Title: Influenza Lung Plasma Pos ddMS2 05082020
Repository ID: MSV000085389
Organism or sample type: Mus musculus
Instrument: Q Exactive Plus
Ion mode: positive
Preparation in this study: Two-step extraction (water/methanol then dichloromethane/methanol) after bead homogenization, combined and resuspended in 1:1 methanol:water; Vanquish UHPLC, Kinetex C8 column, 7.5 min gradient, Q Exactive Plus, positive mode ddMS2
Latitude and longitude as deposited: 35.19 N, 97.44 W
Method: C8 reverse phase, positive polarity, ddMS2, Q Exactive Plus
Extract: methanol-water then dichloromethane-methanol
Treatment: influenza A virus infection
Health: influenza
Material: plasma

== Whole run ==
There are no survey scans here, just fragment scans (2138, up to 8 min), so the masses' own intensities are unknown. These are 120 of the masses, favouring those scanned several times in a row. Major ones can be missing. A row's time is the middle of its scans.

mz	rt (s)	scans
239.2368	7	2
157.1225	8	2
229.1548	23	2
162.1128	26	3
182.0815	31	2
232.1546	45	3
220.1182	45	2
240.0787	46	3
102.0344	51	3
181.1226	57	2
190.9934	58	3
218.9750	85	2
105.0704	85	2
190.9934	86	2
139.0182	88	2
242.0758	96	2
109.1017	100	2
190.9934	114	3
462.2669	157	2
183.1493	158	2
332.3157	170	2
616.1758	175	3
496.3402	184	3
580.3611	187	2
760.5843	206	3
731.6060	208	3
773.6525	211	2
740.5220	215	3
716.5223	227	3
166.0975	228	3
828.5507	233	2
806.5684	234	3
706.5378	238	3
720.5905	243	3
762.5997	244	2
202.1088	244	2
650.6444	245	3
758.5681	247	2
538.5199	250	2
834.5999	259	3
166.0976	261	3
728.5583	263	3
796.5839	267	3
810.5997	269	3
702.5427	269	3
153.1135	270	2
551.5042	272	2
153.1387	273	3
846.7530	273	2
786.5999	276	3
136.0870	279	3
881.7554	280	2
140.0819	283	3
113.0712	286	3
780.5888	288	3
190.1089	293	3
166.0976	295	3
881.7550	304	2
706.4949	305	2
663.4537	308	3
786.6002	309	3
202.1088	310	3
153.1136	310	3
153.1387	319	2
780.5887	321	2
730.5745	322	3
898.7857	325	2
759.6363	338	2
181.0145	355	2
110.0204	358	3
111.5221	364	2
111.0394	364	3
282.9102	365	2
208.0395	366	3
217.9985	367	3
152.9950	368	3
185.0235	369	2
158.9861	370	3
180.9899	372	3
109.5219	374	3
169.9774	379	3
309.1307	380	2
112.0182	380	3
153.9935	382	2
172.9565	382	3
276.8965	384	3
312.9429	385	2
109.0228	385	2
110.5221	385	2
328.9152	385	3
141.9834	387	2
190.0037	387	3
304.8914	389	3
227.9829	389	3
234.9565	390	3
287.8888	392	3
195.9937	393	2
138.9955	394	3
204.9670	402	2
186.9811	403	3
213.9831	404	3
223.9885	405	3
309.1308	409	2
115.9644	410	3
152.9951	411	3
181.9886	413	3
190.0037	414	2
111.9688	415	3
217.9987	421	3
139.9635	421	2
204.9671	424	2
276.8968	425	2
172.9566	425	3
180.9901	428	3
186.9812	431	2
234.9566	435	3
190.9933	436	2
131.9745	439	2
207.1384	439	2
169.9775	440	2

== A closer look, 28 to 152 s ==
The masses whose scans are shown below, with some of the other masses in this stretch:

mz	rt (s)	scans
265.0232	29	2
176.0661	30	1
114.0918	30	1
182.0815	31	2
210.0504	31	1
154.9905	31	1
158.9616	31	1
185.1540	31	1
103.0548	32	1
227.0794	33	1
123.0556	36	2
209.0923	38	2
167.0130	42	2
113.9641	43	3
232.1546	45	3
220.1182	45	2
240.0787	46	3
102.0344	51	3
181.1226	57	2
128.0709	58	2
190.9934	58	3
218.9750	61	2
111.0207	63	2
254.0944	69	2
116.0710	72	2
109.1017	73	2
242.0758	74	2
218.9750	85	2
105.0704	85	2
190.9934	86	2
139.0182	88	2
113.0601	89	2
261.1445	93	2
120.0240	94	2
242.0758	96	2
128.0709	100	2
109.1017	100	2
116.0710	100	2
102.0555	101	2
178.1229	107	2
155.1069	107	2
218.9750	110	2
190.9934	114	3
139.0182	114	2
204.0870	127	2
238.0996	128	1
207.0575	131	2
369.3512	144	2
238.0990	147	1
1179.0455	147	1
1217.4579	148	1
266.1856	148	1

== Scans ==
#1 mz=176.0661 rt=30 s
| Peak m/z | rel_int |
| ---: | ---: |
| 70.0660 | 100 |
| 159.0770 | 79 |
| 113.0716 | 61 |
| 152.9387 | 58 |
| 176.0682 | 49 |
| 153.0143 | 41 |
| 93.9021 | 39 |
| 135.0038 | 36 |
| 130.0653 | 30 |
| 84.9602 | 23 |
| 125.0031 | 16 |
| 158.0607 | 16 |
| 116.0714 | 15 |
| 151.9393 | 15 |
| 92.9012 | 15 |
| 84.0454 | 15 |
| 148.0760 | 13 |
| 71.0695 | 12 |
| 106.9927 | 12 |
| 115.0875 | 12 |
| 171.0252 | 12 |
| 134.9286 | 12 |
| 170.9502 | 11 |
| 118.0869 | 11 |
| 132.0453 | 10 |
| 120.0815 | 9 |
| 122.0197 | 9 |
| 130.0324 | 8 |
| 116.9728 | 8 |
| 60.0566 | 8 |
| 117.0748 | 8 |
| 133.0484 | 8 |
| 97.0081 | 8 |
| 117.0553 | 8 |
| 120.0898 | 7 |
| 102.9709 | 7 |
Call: Small ions: 113.0716 C5H9N2O+.

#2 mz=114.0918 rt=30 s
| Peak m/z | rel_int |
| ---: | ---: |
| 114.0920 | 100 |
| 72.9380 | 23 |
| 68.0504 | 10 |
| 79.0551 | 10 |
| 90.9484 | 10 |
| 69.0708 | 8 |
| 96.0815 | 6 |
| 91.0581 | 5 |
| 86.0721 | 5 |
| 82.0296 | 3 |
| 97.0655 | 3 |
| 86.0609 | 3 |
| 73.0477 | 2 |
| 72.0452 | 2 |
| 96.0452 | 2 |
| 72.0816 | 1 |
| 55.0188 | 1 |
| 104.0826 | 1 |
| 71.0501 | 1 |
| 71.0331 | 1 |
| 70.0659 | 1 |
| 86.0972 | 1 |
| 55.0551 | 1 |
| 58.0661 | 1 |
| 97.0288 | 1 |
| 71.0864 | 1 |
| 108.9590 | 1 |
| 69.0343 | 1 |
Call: Likely formula C6H11NO ([M+H]+, ion C6H12NO+).

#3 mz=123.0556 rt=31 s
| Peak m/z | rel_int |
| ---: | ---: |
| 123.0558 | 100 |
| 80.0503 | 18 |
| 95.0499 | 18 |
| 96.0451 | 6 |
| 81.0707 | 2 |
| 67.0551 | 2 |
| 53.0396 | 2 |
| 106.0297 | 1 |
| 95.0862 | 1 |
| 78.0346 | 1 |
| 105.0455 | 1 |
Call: [M+H]+ of C6H6N2O; a weak lead is Nicotinamide, NC(=O)c1cccnc1 or something close to it. Likely class: Pyridines and derivatives.
Ranked candidates for C6H6N2O [M+H]+: Nicotinamide, NC(=O)c1cccnc1: 48%; not listed: 52%
Peaks: 123.0558: precursor; 106.0297: C6H4NO+ (NH3 lost); 96.0451: C5H6NO+ (HCN lost); 80.0503: C5H6N+ (HNCO lost); 78.0346: C5H4N+ (CH3NO lost); 67.0551: C5H7+ (CN2O lost); 53.0396: C4H5+ (C2H2N2O lost)

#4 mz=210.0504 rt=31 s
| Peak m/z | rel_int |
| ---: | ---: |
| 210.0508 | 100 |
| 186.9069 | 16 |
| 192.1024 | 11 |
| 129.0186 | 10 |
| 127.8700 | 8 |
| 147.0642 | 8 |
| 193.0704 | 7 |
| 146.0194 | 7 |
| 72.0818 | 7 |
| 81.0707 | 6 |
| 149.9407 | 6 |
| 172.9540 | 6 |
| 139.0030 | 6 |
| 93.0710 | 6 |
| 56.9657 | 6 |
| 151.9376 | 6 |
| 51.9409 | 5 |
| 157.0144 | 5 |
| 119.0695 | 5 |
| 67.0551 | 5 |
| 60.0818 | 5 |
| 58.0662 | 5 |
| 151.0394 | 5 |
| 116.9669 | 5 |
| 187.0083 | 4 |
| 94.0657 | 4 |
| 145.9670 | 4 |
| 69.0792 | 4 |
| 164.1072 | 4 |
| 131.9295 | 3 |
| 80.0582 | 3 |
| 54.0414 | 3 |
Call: Unassigned.

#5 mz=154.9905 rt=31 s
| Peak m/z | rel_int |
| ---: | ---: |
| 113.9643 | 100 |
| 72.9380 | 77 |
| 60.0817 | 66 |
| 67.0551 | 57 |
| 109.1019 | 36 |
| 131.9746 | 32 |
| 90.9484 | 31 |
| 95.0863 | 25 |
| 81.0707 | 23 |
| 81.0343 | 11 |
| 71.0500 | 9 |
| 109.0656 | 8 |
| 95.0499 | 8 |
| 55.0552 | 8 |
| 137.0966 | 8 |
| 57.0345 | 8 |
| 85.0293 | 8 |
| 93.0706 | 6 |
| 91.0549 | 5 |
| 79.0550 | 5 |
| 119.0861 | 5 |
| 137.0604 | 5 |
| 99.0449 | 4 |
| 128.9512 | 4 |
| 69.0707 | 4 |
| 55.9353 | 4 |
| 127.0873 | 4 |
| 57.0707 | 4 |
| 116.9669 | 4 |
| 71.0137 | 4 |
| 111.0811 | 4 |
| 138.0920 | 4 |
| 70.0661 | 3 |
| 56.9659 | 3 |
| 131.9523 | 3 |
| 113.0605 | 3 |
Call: Probably not a sample metabolite as such: iron adduct ion, FeC4H7N2O+.

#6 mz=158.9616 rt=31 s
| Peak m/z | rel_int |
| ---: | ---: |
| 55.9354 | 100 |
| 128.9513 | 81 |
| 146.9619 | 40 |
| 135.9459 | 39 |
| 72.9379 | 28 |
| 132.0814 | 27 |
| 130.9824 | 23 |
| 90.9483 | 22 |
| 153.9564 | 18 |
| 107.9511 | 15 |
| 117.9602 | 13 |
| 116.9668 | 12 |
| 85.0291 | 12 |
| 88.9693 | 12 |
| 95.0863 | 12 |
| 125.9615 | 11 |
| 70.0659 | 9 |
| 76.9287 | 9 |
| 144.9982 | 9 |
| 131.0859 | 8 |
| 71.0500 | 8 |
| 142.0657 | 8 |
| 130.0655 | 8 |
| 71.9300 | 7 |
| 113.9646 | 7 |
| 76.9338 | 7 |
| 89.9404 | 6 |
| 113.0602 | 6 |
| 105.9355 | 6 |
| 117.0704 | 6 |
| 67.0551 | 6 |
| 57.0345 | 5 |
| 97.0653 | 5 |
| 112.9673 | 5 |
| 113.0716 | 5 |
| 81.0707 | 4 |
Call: Likely salt cluster ion.

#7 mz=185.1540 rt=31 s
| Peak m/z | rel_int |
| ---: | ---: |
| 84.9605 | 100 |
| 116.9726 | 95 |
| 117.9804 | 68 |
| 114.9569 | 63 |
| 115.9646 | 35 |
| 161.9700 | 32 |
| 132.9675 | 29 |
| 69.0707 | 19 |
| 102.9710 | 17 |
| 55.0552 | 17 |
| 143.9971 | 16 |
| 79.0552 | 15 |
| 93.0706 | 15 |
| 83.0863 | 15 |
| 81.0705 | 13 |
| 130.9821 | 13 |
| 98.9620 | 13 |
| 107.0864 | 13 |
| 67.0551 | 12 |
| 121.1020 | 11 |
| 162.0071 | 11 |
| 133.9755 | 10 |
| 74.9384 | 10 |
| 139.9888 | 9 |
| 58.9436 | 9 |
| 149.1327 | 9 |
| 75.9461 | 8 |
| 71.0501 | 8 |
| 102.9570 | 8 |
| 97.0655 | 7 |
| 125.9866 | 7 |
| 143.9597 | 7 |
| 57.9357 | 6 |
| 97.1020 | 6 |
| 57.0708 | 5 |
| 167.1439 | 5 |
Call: Likely inorganic or metal-containing ion.

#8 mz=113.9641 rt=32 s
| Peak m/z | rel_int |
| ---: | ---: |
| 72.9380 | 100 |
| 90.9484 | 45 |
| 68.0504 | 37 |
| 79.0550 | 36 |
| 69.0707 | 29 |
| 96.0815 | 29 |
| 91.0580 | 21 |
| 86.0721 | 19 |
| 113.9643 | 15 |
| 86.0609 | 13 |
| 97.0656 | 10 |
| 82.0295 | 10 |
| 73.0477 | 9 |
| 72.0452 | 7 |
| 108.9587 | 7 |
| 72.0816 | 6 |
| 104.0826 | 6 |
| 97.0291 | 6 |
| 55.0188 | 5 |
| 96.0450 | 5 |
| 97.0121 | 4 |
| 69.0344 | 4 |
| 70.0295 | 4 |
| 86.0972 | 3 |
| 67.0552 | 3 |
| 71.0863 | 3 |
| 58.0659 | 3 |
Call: Probably not a sample metabolite as such: iron adduct ion, FeC2H4NO+.

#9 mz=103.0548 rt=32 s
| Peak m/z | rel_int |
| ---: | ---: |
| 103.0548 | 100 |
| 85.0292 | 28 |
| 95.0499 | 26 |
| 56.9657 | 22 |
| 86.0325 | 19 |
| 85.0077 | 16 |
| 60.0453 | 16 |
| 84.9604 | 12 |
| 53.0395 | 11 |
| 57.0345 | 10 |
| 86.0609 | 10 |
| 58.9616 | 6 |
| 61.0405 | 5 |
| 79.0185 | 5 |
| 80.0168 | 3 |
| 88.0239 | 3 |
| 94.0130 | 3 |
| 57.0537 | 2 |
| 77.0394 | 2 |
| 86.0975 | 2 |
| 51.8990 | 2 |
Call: Ion formula C8H7+; adduct and structure open. This scan alone may not settle the call. Some main peaks are unassigned, so the spectrum may be mixed.

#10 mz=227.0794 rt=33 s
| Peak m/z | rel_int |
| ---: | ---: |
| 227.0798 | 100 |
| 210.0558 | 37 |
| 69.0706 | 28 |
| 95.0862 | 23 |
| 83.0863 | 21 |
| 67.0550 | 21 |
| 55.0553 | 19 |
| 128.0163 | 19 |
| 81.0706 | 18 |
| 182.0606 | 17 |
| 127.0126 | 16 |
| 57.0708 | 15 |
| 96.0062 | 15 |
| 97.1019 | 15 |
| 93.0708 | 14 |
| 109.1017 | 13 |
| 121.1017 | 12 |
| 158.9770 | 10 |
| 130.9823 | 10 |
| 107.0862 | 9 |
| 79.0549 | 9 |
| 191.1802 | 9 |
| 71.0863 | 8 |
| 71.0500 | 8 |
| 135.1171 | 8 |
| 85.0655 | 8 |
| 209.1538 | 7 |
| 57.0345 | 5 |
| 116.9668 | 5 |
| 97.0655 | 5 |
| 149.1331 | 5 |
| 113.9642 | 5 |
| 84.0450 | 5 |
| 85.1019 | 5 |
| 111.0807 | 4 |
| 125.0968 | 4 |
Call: Ion formula C11H12N2NaO2+; adduct and structure open.

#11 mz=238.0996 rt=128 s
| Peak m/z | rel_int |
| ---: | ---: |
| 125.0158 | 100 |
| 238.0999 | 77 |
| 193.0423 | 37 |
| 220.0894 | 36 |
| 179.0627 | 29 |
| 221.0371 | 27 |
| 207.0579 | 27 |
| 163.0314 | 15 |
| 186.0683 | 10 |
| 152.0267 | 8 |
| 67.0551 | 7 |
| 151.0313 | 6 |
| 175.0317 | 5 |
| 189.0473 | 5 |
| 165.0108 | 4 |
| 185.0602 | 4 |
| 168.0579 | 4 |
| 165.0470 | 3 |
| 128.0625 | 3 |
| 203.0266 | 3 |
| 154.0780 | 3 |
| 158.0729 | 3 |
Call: C13H16ClNO, [M+H]+: Ketamine or an isomer (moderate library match). CNC1(c2ccccc2Cl)CCCCC1=O.
Peaks: 238.0999: precursor; 220.0894: C13H15ClN+ (H2O lost); 207.0579: C12H12ClO+ (CH5N lost); 189.0473: C12H10Cl+; 179.0627: C11H12Cl+ (C2H5NO lost); 165.0470: C10H10Cl+ (C3H7NO lost); 165.0108: C9H6ClO+ (C4H11N lost); 163.0314: C10H8Cl+ (C3H9NO lost); 152.0267: C8H7ClN+ (C5H10O lost); 151.0313: C9H8Cl+ (C4H9NO lost); 125.0158: C7H6Cl+; 67.0551: C5H7+

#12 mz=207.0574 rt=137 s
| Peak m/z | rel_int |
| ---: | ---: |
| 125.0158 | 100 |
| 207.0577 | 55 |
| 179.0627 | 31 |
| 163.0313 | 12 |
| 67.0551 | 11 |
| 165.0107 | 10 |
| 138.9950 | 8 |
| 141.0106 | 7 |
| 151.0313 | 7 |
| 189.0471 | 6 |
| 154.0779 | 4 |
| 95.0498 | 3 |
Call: Ion formula C12H12ClO+; adduct and structure open.
Ranked candidates: 2-(2-chlorophenyl)-2-hydroxycyclohexan-1-one, O=C1CCCCC1(O)c1ccccc1Cl as [M+H-H2O]+: 22%; 2-(4-chlorophenyl)cyclohex-2-en-1-one, O=C1CCCC=C1c1ccc(Cl)cc1 as [M+H]+: 4%; 2-[(2-chlorophenyl)methylidene]cyclopentan-1-one, O=C1CCCC1=Cc1ccccc1Cl as [M+H]+: 4%; not listed: 70%
Peaks: 207.0577: precursor; 189.0471: C12H10Cl+ (H2O lost); 179.0627: C11H12Cl+ (CO lost); 165.0107: C9H6ClO+ (C3H6 lost); 163.0313: C10H8Cl+ (C2H4O lost); 151.0313: C9H8Cl+ (C3H4O lost); 141.0106: C7H6ClO+ (C5H6 lost); 138.9950: C7H4ClO+ (C5H8 lost); 125.0158: C7H6Cl+ (C5H6O lost); 67.0551: C5H7+

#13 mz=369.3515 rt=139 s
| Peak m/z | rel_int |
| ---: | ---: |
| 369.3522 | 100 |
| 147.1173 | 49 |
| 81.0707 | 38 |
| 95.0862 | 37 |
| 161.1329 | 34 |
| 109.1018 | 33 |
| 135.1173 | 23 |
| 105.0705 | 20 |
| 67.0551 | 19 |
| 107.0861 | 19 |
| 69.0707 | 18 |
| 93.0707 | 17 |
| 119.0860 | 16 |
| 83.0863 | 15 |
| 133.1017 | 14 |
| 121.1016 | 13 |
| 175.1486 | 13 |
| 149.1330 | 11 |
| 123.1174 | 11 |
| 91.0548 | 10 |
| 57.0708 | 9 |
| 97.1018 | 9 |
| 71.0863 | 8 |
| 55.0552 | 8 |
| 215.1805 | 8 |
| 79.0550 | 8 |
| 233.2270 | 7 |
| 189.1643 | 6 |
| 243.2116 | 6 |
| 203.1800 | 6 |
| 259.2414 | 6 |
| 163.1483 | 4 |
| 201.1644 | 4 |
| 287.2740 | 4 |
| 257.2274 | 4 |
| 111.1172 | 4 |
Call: Ion formula C27H45+; adduct and structure open.
Peaks: 369.3522: precursor; 287.2740: C21H35+ (C6H10 lost); 257.2274: C19H29+; 243.2116: C18H27+; 233.2270: C17H29+; 215.1805: C16H23+; 203.1800: C15H23+; 201.1644: C15H21+; 189.1643: C14H21+; 175.1486: C13H19+; 163.1483: C12H19+; 161.1329: C12H17+; 149.1330: C11H17+; 147.1173: C11H15+; 135.1173: C10H15+; 133.1017: C10H13+; 123.1174: C9H15+; 121.1016: C9H13+; 119.0860: C9H11+; 111.1172: C8H15+; 109.1018: C8H13+; 107.0861: C8H11+; 105.0705: C8H9+; 97.1018: C7H13+; 95.0862: C7H11+; 93.0707: C7H9+; 91.0548: C7H7+; 83.0863: C6H11+; 81.0707: C6H9+; 79.0550: C6H7+; 71.0863: C5H11+; 69.0707: C5H9+; 67.0551: C5H7+; 57.0708: C4H9+; 55.0552: C4H7+

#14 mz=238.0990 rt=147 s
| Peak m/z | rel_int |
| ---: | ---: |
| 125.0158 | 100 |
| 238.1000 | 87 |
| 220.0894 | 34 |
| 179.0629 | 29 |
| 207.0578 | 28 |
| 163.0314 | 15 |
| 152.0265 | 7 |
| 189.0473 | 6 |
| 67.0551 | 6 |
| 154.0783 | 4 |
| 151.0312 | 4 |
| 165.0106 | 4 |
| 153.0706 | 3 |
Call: Neutral formula C13H16ClNO ([M+H]+); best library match Ketamine, SMILES CNC1(c2ccccc2Cl)CCCCC1=O. Regioisomers cannot be ruled out by MS2.
Peaks: 238.1000: precursor; 220.0894: C13H15ClN+ (H2O lost); 207.0578: C12H12ClO+ (CH5N lost); 189.0473: C12H10Cl+; 179.0629: C11H12Cl+ (C2H5NO lost); 165.0106: C9H6ClO+ (C4H11N lost); 163.0314: C10H8Cl+ (C3H9NO lost); 152.0265: C8H7ClN+ (C5H10O lost); 151.0312: C9H8Cl+ (C4H9NO lost); 125.0158: C7H6Cl+ chlorobenzyl; 67.0551: C5H7+

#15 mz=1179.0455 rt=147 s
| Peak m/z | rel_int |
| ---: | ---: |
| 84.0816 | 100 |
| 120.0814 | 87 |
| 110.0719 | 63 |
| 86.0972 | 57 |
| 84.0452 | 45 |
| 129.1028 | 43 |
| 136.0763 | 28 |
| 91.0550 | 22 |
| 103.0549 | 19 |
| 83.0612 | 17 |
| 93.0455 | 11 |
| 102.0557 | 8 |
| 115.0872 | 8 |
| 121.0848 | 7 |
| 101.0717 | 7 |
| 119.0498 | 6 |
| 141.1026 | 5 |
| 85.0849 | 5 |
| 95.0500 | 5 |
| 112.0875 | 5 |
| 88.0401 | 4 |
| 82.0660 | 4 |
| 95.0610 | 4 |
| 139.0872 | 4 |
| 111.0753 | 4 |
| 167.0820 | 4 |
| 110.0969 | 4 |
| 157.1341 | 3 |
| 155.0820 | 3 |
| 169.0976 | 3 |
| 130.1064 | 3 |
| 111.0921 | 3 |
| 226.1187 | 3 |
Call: Small ions: 136.0763 C8H10NO+, 129.1028 C6H13N2O+, 120.0814 C8H10N+, 115.0872 C5H11N2O+, 110.0719 C5H8N3+, 103.0549 C8H7+, 102.0557 C4H8NO2+, 101.0717 C4H9N2O+, 95.0500 C6H7O+, 93.0455 C5H5N2+, 91.0550 C7H7+, 86.0972 C5H12N+, 84.0816 C5H10N+, 84.0452 C4H6NO+, 83.0612 C4H7N2+.

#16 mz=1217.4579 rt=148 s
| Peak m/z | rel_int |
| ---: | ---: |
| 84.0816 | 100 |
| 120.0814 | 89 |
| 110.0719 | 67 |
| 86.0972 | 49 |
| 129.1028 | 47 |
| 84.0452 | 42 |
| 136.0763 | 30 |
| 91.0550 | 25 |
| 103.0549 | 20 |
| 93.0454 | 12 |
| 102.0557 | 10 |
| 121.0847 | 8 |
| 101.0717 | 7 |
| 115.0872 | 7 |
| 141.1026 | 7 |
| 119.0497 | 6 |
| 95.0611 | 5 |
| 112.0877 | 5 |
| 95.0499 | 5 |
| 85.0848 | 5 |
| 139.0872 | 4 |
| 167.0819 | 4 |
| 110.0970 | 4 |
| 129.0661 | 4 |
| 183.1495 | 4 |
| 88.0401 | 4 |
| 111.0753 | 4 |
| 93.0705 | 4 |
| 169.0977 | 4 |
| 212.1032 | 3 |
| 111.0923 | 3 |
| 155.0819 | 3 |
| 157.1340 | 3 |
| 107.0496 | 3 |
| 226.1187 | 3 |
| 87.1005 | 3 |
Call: Small ions: 136.0763 C8H10NO+, 129.1028 C6H13N2O+, 120.0814 C8H10N+, 115.0872 C5H11N2O+, 112.0877 C5H10N3+, 110.0719 C5H8N3+, 103.0549 C8H7+, 102.0557 C4H8NO2+, 101.0717 C4H9N2O+, 95.0611 C5H7N2+, 93.0454 C5H5N2+, 91.0550 C7H7+, 86.0972 C5H12N+, 84.0816 C5H10N+, 84.0452 C4H6NO+.

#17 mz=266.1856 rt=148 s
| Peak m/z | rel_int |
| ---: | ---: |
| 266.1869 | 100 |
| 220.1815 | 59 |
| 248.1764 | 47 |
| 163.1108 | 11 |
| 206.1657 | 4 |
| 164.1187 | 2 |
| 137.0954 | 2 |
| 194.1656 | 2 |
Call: Likely formula C14H23N3O2 ([M+H]+, ion C14H24N3O2+).
Peaks: 266.1869: precursor; 248.1764: C14H22N3O+ (H2O lost); 220.1815: C13H22N3+ (CH2O2 lost); 206.1657: C12H20N3+ (C2H4O2 lost); 164.1187: C9H14N3+; 163.1108: C9H13N3+•

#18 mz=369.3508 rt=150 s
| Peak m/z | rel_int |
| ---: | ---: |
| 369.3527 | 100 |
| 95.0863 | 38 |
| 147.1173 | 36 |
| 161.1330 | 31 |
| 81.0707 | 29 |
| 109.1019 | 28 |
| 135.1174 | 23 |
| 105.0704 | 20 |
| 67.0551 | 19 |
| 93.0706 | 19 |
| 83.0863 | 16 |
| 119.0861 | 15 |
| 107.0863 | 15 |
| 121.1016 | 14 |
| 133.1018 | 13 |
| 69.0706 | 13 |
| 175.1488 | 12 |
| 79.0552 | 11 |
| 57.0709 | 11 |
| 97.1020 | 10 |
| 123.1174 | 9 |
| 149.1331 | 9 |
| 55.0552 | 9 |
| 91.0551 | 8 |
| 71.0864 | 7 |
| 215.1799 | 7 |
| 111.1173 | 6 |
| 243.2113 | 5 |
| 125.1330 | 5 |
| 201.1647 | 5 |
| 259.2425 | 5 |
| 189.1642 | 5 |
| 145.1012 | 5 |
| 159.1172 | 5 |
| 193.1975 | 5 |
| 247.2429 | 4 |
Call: Ion formula C27H45+; adduct and structure open.
Peaks: 369.3527: precursor; 259.2425: C19H31+; 247.2429: C18H31+; 243.2113: C18H27+; 215.1799: C16H23+; 201.1647: C15H21+; 189.1642: C14H21+; 175.1488: C13H19+; 161.1330: C12H17+; 159.1172: C12H15+; 149.1331: C11H17+; 147.1173: C11H15+; 145.1012: C11H13+; 135.1174: C10H15+; 133.1018: C10H13+; 125.1330: C9H17+; 123.1174: C9H15+; 121.1016: C9H13+; 119.0861: C9H11+; 111.1173: C8H15+; 109.1019: C8H13+; 107.0863: C8H11+; 105.0704: C8H9+; 97.1020: C7H13+; 95.0863: C7H11+; 93.0706: C7H9+; 91.0551: C7H7+; 83.0863: C6H11+; 81.0707: C6H9+; 79.0552: C6H7+; 71.0864: C5H11+; 69.0706: C5H9+; 67.0551: C5H7+; 57.0709: C4H9+; 55.0552: C4H7+

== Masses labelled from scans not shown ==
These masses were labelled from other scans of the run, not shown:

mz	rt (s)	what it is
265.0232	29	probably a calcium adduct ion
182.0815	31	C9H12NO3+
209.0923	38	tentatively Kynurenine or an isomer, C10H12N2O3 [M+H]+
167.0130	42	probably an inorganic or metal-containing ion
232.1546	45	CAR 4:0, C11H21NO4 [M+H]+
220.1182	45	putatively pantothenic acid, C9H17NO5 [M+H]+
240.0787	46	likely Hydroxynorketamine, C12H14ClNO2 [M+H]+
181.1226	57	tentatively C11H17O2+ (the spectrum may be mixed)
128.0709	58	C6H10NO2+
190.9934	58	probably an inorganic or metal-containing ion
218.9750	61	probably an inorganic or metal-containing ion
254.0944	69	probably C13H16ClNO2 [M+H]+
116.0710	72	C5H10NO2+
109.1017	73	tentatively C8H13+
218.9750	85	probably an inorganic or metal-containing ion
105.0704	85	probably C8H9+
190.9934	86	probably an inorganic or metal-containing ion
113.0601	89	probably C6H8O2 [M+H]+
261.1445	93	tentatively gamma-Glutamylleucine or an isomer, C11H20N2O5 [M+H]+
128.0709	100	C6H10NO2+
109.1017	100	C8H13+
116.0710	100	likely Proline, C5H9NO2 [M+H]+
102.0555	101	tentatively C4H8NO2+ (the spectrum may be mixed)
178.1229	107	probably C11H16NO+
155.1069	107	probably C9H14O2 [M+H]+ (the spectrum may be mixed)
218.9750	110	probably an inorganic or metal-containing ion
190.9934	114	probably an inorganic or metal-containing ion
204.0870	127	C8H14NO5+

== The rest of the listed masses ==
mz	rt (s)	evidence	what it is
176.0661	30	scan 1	unknown
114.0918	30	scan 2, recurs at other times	probably C6H11NO [M+H]+ (perhaps background, or a peak's tail)
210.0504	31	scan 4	unknown
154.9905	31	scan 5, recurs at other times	probably an iron adduct ion (perhaps background, or a peak's tail)
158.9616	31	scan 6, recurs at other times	probably a salt cluster ion (perhaps background, or a peak's tail)
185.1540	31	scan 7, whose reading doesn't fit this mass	unknown
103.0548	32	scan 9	probably C8H7+ (the spectrum may be mixed)
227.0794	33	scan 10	probably C11H12N2NaO2+
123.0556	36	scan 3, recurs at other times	tentatively Nicotinamide or an isomer, C6H6N2O [M+H]+ (perhaps background, or a peak's tail)
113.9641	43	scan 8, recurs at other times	probably an iron adduct ion (perhaps background, or a peak's tail)
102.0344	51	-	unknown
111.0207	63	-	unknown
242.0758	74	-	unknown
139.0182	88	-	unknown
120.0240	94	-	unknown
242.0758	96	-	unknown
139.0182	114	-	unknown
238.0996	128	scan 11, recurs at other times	tentatively Ketamine or an isomer, C13H16ClNO [M+H]+ (perhaps background, or a peak's tail)
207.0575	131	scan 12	C12H12ClO+
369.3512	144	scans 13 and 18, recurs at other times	C27H45+ (perhaps background, or a peak's tail)
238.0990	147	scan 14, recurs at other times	putatively Ketamine, C13H16ClNO [M+H]+ (perhaps background, or a peak's tail)
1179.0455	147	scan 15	unknown
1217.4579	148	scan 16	unknown
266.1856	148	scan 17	probably C14H23N3O2 [M+H]+